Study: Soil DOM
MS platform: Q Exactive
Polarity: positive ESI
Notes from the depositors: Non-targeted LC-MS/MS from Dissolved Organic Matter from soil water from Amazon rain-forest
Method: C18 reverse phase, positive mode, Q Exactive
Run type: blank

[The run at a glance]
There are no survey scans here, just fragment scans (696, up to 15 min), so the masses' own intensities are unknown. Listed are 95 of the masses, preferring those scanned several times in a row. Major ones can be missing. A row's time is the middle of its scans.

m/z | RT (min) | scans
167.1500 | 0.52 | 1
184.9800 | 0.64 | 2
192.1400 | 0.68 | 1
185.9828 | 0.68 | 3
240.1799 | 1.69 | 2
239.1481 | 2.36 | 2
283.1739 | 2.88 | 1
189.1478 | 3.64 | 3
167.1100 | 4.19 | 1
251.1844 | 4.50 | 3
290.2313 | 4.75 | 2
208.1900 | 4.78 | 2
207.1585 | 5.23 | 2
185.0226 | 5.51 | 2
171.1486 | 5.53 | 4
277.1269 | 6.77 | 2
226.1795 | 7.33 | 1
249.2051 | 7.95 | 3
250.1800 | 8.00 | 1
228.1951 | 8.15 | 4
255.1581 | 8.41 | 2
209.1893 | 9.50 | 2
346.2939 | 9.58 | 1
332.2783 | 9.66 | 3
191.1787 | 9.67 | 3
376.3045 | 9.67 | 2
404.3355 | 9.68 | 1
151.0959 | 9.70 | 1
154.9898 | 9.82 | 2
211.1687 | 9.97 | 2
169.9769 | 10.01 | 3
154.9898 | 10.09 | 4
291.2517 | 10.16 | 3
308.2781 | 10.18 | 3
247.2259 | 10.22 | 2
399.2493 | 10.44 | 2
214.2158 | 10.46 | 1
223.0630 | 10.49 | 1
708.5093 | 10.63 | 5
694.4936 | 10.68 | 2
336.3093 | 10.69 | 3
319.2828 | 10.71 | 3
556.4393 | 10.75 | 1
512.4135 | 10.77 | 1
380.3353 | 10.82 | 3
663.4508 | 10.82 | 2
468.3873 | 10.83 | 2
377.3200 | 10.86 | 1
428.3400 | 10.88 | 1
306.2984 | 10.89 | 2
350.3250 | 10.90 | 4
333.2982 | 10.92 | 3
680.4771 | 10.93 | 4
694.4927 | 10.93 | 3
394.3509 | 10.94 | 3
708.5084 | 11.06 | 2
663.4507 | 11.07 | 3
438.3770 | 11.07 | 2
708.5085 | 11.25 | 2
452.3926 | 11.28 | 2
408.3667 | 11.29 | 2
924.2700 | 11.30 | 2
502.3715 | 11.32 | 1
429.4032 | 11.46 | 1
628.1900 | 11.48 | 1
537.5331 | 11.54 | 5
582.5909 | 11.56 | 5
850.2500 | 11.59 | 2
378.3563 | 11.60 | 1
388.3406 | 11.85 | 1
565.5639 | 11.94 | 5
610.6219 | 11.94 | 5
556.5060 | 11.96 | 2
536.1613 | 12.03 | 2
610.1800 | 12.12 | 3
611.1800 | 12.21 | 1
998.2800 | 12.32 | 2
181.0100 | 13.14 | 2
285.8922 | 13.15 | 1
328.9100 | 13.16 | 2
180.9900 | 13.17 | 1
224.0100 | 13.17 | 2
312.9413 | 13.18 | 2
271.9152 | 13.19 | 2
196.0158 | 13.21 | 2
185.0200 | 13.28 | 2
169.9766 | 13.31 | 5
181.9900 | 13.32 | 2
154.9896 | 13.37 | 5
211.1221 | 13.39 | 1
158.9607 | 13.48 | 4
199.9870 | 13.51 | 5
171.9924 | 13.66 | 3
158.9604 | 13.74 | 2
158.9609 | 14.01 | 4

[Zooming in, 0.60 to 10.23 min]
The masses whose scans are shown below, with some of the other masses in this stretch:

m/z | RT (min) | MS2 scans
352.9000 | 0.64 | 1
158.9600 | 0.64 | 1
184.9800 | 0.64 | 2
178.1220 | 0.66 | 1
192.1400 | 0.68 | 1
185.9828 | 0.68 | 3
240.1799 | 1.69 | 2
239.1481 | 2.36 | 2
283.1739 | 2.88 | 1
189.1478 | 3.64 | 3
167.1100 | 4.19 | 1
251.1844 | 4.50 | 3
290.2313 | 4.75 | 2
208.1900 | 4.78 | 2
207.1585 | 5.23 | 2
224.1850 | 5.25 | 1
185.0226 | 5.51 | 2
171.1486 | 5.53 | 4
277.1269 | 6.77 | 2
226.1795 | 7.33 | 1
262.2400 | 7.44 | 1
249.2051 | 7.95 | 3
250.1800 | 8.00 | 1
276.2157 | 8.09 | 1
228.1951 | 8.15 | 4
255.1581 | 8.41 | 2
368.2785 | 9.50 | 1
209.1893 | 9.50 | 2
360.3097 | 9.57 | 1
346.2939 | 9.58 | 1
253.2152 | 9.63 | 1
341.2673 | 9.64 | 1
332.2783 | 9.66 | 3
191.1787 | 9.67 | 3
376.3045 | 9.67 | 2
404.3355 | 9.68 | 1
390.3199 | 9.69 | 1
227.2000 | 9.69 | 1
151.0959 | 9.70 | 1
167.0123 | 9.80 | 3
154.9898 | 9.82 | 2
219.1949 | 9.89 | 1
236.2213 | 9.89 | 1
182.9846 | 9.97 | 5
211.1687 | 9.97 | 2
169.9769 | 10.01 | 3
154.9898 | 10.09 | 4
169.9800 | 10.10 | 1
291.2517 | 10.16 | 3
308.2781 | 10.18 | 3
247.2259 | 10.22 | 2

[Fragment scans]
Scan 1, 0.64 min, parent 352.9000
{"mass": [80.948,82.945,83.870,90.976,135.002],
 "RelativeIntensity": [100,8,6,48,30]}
Reads as inorganic or metal-containing ion. (p = 0.65)

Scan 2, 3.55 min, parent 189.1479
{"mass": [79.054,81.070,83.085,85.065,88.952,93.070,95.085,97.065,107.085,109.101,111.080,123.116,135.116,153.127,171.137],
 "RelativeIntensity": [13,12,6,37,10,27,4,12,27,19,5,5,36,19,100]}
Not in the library, but it fragments like gamma-Decalactone (CCCCCCC1CCC(=O)O1) offset by +18.0106 = +H2O. That gives C10H21O3+. The formula is firmer than the structure.
Peak formulas, by exact mass:
m/z 171.137 C10H19O2+
m/z 153.127 C10H17O+
m/z 135.116 C10H15+
m/z 111.080 C7H11O+
m/z 109.101 C8H13+
m/z 107.085 C8H11+
m/z 97.065 C6H9O+
m/z 95.085 C7H11+
m/z 93.070 C7H9+
m/z 85.065 C5H9O+
m/z 83.085 C6H11+
m/z 81.070 C6H9+
m/z 79.054 C6H7+

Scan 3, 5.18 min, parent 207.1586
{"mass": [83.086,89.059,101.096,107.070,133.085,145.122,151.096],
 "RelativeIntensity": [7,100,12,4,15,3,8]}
Best structure, with high confidence: Triethylene glycol monobutyl ether, CCCCOCCOCCOCCO (C10H22O4, [M+H]+). (p = 0.98).
Structure candidates for C10H22O4 [M+H]+, most likely first:
0.98 Triethylene glycol monobutyl ether, CCCCOCCOCCOCCO
0.02 other
Peak formulas, by exact mass:
m/z 151.096 C6H15O4+
m/z 133.085 C6H13O3+
m/z 107.070 C4H11O3+
m/z 101.096 C6H13O+
m/z 89.059 C4H9O2+
m/z 83.086 C6H11+

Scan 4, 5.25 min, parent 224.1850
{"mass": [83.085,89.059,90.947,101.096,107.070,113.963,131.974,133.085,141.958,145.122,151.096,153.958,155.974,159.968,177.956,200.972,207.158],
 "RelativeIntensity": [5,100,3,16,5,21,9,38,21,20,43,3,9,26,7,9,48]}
Appears at about the same time as scan 3, and the two masses fit one molecule, C10H22O4, as [M+H]+ there and [M+NH4]+ here. Best structure, with high confidence: Triethylene glycol monobutyl ether, CCCCOCCOCCOCCO (C10H22O4, [M+NH4]+). (p = 0.99). Class: Organooxygen compounds.
Structure candidates for C10H22O4 [M+NH4]+, most likely first:
0.99 Triethylene glycol monobutyl ether, CCCCOCCOCCOCCO
0.01 other
Peak formulas, by exact mass:
m/z 207.158 C10H23O4+
m/z 151.096 C6H15O4+
m/z 145.122 C8H17O2+
m/z 107.070 C4H11O3+
m/z 101.096 C6H13O+
m/z 89.059 C4H9O2+
m/z 83.085 C6H11+

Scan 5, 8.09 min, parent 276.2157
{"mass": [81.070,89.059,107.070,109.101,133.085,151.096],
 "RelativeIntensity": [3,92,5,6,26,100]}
Tentative composition C14H30NO4+. (p = 0.83).
Peak formulas, by exact mass:
m/z 151.096 C6H15O4+
m/z 109.101 C8H13+
m/z 107.070 C4H11O3+

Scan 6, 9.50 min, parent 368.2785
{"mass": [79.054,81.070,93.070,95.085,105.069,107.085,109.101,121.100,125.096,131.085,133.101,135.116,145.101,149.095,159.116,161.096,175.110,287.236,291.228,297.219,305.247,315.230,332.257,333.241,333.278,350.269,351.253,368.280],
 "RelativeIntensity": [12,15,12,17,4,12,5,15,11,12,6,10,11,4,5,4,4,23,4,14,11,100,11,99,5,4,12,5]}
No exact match. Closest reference: Oxandrolone, CC12COC(=O)CC1CCC1C2CCC2(C)C1CCC2(C)O ([M+NH4]+ 324.2533), shifted by +44.0262 (+C2H4O). So [M+NH4]+ of C21H34O4. The link is tentative.
Peak formulas, by exact mass:
m/z 368.280 C21H38NO4+ (precursor)
m/z 351.253 C21H35O4+
m/z 333.241 C21H33O3+
m/z 315.230 C21H31O2+
m/z 297.219 C21H29O+
m/z 159.116 C12H15+
m/z 149.095 C10H13O+
m/z 135.116 C10H15+
m/z 133.101 C10H13+
m/z 125.096 C8H13O+
m/z 121.100 C9H13+
m/z 109.101 C8H13+
m/z 107.085 C8H11+
m/z 105.069 C8H9+
m/z 95.085 C7H11+
m/z 93.070 C7H9+
m/z 81.070 C6H9+
m/z 79.054 C6H7+

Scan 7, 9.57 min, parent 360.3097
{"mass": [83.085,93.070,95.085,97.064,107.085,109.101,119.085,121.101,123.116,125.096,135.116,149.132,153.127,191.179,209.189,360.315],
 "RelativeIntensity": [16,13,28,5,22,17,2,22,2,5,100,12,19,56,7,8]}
Tentative composition C20H42NO4+. (p = 0.58).
Structure candidates for C20H38O4 [M+NH4]+, most likely first:
0.06 3-hexanoyloxytetradecanoic acid, CCCCCCCCCCCC(CC(=O)O)OC(=O)CCCCC
0.04 8-hexanoyloxytetradecanoic acid, CCCCCCC(CCCCCCC(=O)O)OC(=O)CCCCC
0.90 other
Peak formulas, by exact mass:
m/z 191.179 C14H23+
m/z 153.127 C10H17O+
m/z 149.132 C11H17+
m/z 135.116 C10H15+
m/z 125.096 C8H13O+
m/z 121.101 C9H13+
m/z 109.101 C8H13+
m/z 107.085 C8H11+
m/z 97.064 C6H9O+
m/z 95.085 C7H11+
m/z 93.070 C7H9+
m/z 83.085 C6H11+

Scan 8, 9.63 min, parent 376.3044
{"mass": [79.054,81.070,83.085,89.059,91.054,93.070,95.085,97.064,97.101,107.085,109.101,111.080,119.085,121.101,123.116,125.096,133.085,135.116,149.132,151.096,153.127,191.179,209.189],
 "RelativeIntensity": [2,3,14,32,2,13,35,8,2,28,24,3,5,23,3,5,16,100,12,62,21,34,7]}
Likely formula C20H38O5 ([M+NH4]+, ion C20H42NO5+). (p = 0.89).
Peak formulas, by exact mass:
m/z 191.179 C14H23+
m/z 153.127 C10H17O+
m/z 151.096 C6H15O4+
m/z 149.132 C11H17+
m/z 135.116 C10H15+
m/z 125.096 C8H13O+
m/z 121.101 C9H13+
m/z 119.085 C9H11+
m/z 109.101 C8H13+
m/z 107.085 C8H11+
m/z 97.064 C6H9O+
m/z 95.085 C7H11+
m/z 93.070 C7H9+
m/z 83.085 C6H11+

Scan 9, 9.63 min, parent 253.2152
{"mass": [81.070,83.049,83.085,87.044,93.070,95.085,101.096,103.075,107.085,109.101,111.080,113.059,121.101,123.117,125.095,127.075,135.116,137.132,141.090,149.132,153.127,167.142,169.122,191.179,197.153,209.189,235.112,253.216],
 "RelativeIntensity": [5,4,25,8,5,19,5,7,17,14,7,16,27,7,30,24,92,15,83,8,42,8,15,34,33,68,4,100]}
Composition C16H29O2+; not identified further. (p = 0.98).
Peak formulas, by exact mass:
m/z 253.216 C16H29O2+ (precursor)
m/z 209.189 C14H25O+
m/z 197.153 C12H21O2+
m/z 191.179 C14H23+
m/z 169.122 C10H17O2+
m/z 167.142 C11H19O+
m/z 153.127 C10H17O+
m/z 149.132 C11H17+
m/z 141.090 C8H13O2+
m/z 137.132 C10H17+
m/z 135.116 C10H15+
m/z 127.075 C7H11O2+
m/z 125.095 C8H13O+
m/z 123.117 C9H15+
m/z 121.101 C9H13+
m/z 113.059 C6H9O2+
m/z 111.080 C7H11O+
m/z 109.101 C8H13+
m/z 107.085 C8H11+
m/z 103.075 C5H11O2+
m/z 101.096 C6H13O+
m/z 95.085 C7H11+
m/z 93.070 C7H9+
m/z 87.044 C4H7O2+
m/z 83.085 C6H11+
m/z 83.049 C5H7O+
m/z 81.070 C6H9+

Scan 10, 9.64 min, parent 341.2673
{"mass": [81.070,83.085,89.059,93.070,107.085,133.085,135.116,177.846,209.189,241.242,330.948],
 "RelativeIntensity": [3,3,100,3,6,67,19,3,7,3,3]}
Elutes with scan 8, and the two masses fit one molecule, C20H38O5, as [M+NH4]+ there and [M+H-H2O]+ here. The ion is then C20H37O4+.
Peak formulas, by exact mass:
m/z 209.189 C14H25O+
m/z 135.116 C10H15+
m/z 107.085 C8H11+

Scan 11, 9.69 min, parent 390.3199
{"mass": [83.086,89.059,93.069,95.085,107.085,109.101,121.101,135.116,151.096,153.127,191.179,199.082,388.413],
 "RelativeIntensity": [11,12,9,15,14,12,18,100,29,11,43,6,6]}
Composition C21H44NO5+; not identified further. (p = 0.98).
Peak formulas, by exact mass:
m/z 191.179 C14H23+
m/z 153.127 C10H17O+
m/z 151.096 C6H15O4+
m/z 135.116 C10H15+
m/z 121.101 C9H13+
m/z 109.101 C8H13+
m/z 107.085 C8H11+
m/z 95.085 C7H11+
m/z 93.069 C7H9+
m/z 83.086 C6H11+

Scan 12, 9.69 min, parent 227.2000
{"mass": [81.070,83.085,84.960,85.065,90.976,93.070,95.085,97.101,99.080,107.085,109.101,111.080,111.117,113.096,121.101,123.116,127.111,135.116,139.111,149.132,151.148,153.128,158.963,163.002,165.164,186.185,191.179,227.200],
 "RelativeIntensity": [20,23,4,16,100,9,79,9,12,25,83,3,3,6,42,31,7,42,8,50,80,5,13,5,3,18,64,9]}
Likely formula C14H26O2 ([M+H]+, ion C14H27O2+). (p = 0.96).
Peak formulas, by exact mass:
m/z 227.200 C14H27O2+ (precursor)
m/z 191.179 C14H23+
m/z 151.148 C11H19+
m/z 149.132 C11H17+
m/z 139.111 C9H15O+
m/z 127.111 C8H15O+
m/z 123.116 C9H15+
m/z 121.101 C9H13+
m/z 113.096 C7H13O+
m/z 109.101 C8H13+
m/z 107.085 C8H11+
m/z 99.080 C6H11O+
m/z 97.101 C7H13+
m/z 95.085 C7H11+
m/z 93.070 C7H9+
m/z 85.065 C5H9O+
m/z 83.085 C6H11+
m/z 81.070 C6H9+

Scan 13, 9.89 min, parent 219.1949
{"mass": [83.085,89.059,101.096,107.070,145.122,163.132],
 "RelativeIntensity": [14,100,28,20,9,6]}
[M+H]+ of C12H26O3, probably 1-[2-(2-butoxyethoxy)ethoxy]butane, CCCCOCCOCCOCCCC. (p = 0.72). Class: Organooxygen compounds.
Structure candidates for C12H26O3 [M+H]+, most likely first:
0.72 1-[2-(2-butoxyethoxy)ethoxy]butane, CCCCOCCOCCOCCCC
0.28 other
Peak formulas, by exact mass:
m/z 163.132 C8H19O3+
m/z 145.122 C8H17O2+
m/z 107.070 C4H11O3+
m/z 101.096 C6H13O+
m/z 83.085 C6H11+

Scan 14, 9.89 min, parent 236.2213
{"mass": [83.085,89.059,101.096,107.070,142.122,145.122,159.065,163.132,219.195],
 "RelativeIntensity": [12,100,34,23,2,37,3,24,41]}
Elutes with scan 13, and together they fit one molecule, C12H26O3, as [M+H]+ there and [M+NH4]+ here. [M+NH4]+ of C12H26O3, probably 1-[2-(2-butoxyethoxy)ethoxy]butane, CCCCOCCOCCOCCCC. (p = 0.80). Class: Organooxygen compounds.
Structure candidates for C12H26O3 [M+NH4]+, most likely first:
0.80 1-[2-(2-butoxyethoxy)ethoxy]butane, CCCCOCCOCCOCCCC
0.20 other
Peak formulas, by exact mass:
m/z 219.195 C12H27O3+
m/z 163.132 C8H19O3+
m/z 107.070 C4H11O3+
m/z 101.096 C6H13O+
m/z 83.085 C6H11+

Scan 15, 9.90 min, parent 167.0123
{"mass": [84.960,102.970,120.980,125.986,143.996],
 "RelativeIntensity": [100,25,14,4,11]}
Reads as inorganic or metal-containing ion. (p = 0.80)

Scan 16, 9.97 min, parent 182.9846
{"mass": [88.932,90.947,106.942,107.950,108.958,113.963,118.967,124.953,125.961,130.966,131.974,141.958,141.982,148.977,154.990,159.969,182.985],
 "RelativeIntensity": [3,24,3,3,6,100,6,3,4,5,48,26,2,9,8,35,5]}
Likely iron adduct ion: FeC5H7N2O2+. (p = 0.91)

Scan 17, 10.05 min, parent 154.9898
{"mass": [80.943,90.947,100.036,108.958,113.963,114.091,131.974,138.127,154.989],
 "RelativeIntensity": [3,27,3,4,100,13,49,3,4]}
Reads as inorganic or metal-containing ion. (p = 0.80)

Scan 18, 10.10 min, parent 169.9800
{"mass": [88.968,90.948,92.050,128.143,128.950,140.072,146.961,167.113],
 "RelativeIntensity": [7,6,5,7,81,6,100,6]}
Reads as inorganic or metal-containing ion. (p = 0.80)

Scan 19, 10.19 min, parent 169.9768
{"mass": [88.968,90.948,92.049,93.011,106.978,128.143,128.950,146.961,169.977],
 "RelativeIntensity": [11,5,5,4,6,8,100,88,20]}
Reads as inorganic or metal-containing ion. (p = 0.80)

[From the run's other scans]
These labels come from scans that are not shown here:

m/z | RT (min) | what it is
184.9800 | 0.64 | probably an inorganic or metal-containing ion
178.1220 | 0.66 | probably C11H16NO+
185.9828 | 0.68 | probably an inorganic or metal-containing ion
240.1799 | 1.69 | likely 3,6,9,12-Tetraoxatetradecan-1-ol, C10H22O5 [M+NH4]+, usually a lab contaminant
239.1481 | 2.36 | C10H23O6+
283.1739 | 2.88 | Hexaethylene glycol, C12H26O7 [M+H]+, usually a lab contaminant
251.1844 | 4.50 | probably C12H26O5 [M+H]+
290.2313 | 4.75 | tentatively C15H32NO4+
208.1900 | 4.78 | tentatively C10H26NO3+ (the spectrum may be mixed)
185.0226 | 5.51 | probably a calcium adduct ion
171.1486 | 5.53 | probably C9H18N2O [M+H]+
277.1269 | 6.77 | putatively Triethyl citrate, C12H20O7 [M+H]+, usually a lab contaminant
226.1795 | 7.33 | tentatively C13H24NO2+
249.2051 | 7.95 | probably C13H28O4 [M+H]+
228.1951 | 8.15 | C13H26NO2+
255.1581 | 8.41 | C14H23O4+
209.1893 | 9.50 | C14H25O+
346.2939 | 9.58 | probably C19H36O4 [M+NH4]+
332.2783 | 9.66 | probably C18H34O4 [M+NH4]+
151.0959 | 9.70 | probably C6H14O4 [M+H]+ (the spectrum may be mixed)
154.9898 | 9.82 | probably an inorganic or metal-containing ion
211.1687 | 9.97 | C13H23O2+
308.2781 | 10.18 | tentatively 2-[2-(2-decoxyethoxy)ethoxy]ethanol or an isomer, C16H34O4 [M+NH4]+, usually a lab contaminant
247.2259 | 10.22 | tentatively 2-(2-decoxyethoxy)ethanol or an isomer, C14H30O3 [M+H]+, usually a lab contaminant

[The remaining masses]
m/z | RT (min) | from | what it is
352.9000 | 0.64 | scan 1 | probably an inorganic or metal-containing ion
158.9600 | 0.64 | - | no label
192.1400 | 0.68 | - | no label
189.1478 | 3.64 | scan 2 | C10H21O3+
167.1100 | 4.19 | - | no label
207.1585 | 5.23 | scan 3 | Triethylene glycol monobutyl ether, C10H22O4 [M+H]+, usually a lab contaminant
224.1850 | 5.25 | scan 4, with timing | probably [M+NH4]+ of the molecule that gives 207.1585 (Triethylene glycol monobutyl ether), usually a lab contaminant
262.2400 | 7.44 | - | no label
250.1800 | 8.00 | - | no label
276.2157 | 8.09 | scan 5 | tentatively C14H30NO4+
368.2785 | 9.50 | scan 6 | probably C21H34O4 [M+NH4]+
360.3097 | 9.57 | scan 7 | tentatively C20H42NO4+
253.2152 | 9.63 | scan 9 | C16H29O2+
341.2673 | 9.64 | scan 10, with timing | probably [M+H-H2O]+ of the molecule that gives 376.3045 (C20H38O5)
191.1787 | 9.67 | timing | probably [M+H-2H2O]+ of the molecule that gives 227.2000 (C14H26O2)
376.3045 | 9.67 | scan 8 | probably C20H38O5 [M+NH4]+
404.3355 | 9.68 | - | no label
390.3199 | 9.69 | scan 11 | C21H44NO5+
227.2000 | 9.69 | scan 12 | probably C14H26O2 [M+H]+
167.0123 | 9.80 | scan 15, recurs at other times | probably an inorganic or metal-containing ion (perhaps background, or a peak's tail)
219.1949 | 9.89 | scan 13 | likely 1-[2-(2-butoxyethoxy)ethoxy]butane, C12H26O3 [M+H]+, usually a lab contaminant
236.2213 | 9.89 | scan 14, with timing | probably [M+NH4]+ of the molecule that gives 219.1949 (likely 1-[2-(2-butoxyethoxy)ethoxy]butane), usually a lab contaminant
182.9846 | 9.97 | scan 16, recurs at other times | probably an iron adduct ion (perhaps background, or a peak's tail)
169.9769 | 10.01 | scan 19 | probably an inorganic or metal-containing ion
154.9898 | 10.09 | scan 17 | probably an inorganic or metal-containing ion
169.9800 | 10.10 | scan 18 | probably an inorganic or metal-containing ion
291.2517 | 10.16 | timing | probably [M+H]+ of the molecule that gives 308.2781 (tentatively 2-[2-(2-decoxyethoxy)ethoxy]ethanol or an isomer), usually a lab contaminant

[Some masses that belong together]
- At 5.23 min, 2 masses probably come from one molecule, Triethylene glycol monobutyl ether (C10H22O4), usually a lab contaminant: 207.1585 [M+H]+ and 224.1850 [M+NH4]+.
- At 9.67 min, 2 masses probably come from one molecule, C20H38O5: 376.3045 [M+NH4]+ and 341.2673 [M+H-H2O]+.
- At 9.69 min, 2 masses probably come from one molecule, C14H26O2: 227.2000 [M+H]+ and 191.1787 [M+H-2H2O]+.
- At 9.89 min, 2 masses probably come from one molecule, likely 1-[2-(2-butoxyethoxy)ethoxy]butane (C12H26O3), usually a lab contaminant: 219.1949 [M+H]+ and 236.2213 [M+NH4]+.
- At 10.18 min, 2 masses probably come from one molecule, tentatively 2-[2-(2-decoxyethoxy)ethoxy]ethanol or an isomer (C16H34O4), usually a lab contaminant: 308.2781 [M+NH4]+ and 291.2517 [M+H]+.